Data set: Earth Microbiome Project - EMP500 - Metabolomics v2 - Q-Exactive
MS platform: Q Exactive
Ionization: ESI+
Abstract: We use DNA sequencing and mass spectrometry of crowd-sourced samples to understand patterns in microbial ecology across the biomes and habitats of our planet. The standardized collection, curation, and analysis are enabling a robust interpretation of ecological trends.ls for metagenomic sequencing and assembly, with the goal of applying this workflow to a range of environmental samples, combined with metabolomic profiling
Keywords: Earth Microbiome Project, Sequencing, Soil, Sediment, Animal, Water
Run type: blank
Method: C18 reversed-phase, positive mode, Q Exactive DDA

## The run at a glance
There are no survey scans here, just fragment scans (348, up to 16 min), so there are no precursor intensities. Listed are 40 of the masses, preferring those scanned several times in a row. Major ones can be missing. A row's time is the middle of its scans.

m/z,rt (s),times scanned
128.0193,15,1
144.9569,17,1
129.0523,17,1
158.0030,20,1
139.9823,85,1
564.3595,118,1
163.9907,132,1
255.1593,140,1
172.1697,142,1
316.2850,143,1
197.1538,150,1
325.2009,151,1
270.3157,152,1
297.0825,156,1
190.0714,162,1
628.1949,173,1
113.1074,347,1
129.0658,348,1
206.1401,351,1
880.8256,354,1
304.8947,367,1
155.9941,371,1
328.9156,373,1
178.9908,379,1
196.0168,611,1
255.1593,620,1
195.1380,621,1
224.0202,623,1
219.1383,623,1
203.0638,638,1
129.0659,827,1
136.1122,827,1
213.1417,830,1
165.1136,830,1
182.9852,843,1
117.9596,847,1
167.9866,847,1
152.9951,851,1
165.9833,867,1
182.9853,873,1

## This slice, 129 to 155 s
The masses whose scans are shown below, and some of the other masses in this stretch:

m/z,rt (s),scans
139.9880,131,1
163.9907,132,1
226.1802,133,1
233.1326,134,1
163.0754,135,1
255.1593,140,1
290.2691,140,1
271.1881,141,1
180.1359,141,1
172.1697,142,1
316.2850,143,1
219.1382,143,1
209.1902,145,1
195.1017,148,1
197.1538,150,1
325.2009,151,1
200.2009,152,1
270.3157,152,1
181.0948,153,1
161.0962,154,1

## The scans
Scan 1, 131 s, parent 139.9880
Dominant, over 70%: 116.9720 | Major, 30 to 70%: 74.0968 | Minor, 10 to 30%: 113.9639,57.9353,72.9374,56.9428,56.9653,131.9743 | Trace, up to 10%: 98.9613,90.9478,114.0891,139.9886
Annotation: Likely inorganic or metal-containing ion. Confidence 0.80.

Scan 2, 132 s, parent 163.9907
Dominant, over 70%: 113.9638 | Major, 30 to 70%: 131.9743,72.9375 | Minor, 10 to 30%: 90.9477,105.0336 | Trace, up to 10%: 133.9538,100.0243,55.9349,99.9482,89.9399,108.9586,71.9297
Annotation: Likely inorganic or metal-containing ion. Confidence 0.80.

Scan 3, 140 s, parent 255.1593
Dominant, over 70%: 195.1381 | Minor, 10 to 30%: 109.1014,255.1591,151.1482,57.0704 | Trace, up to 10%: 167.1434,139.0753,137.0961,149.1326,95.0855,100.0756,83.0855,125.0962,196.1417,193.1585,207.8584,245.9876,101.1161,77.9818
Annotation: Fragments: 195.1381 C12H19O2+, 151.1482 C11H19+, 109.1014 C8H13+. Likely formula C14H22O4 ([M+H]+, ion C14H23O4+). Confidence 0.89.

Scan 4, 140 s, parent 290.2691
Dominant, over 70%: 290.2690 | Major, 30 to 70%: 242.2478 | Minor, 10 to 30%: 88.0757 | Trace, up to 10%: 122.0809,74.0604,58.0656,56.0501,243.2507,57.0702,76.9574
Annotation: [M+H]+ of C16H35NO3; a weak lead is N,N-bis(2-hydroxyethyl)dodecan-1-amine oxide, CCCCCCCCCCCC[N+]([O-])(CCO)CCO or something close to it. Confidence 0.51.
Structure candidates for C16H35NO3 [M+H]+, most likely first:
- N,N-bis(2-hydroxyethyl)dodecan-1-amine oxide, CCCCCCCCCCCC[N+]([O-])(CCO)CCO 0.31
- none of these 0.69

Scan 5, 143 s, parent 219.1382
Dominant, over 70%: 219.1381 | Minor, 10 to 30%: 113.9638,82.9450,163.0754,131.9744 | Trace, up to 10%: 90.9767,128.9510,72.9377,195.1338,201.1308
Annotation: Ion formula probably C14H19O2+. This scan alone may not settle the call.

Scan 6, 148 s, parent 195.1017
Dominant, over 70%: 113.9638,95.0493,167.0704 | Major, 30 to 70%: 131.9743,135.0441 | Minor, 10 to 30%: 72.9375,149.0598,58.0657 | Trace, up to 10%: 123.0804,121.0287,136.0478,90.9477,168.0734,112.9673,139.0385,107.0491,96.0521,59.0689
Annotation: Peaks explained: 167.0704 C9H11O3+, 95.0493 C6H7O+. Ion formula probably C11H15O3+. Confidence 0.84.

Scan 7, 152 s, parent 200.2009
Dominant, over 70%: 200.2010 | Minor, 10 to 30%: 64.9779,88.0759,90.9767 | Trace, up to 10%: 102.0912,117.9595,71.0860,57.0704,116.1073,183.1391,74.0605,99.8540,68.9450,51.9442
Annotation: Ion formula C12H26NO+; adduct and structure open. This scan alone may not settle the call.

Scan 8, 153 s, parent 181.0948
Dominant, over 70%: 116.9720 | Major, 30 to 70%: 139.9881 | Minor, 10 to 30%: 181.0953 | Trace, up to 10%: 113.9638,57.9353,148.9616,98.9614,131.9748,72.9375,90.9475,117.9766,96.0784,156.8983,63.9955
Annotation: Ion formula probably C7H14N2NaO2+. Much of the strong signal is not assigned to this ion.

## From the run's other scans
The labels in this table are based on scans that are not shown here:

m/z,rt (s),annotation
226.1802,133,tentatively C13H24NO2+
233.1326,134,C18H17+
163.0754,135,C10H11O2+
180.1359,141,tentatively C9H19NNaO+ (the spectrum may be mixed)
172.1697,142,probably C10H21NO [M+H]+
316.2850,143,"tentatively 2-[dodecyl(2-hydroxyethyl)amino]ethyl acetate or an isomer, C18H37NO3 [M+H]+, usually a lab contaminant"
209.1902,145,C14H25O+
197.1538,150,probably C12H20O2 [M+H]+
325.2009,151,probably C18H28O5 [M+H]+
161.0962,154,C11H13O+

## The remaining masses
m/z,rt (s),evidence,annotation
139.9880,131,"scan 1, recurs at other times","probably an inorganic or metal-containing ion (perhaps background, or a peak's tail)"
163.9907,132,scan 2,probably an inorganic or metal-containing ion
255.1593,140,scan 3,probably C14H22O4 [M+H]+
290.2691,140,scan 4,"tentatively N,N-bis(2-hydroxyethyl)dodecan-1-amine oxide or an isomer, C16H35NO3 [M+H]+, usually a lab contaminant"
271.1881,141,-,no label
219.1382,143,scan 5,tentatively C14H19O2+
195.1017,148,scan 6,tentatively C11H15O3+
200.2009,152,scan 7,probably C12H26NO+
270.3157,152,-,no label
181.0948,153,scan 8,tentatively C7H14N2NaO2+ (the spectrum may be mixed)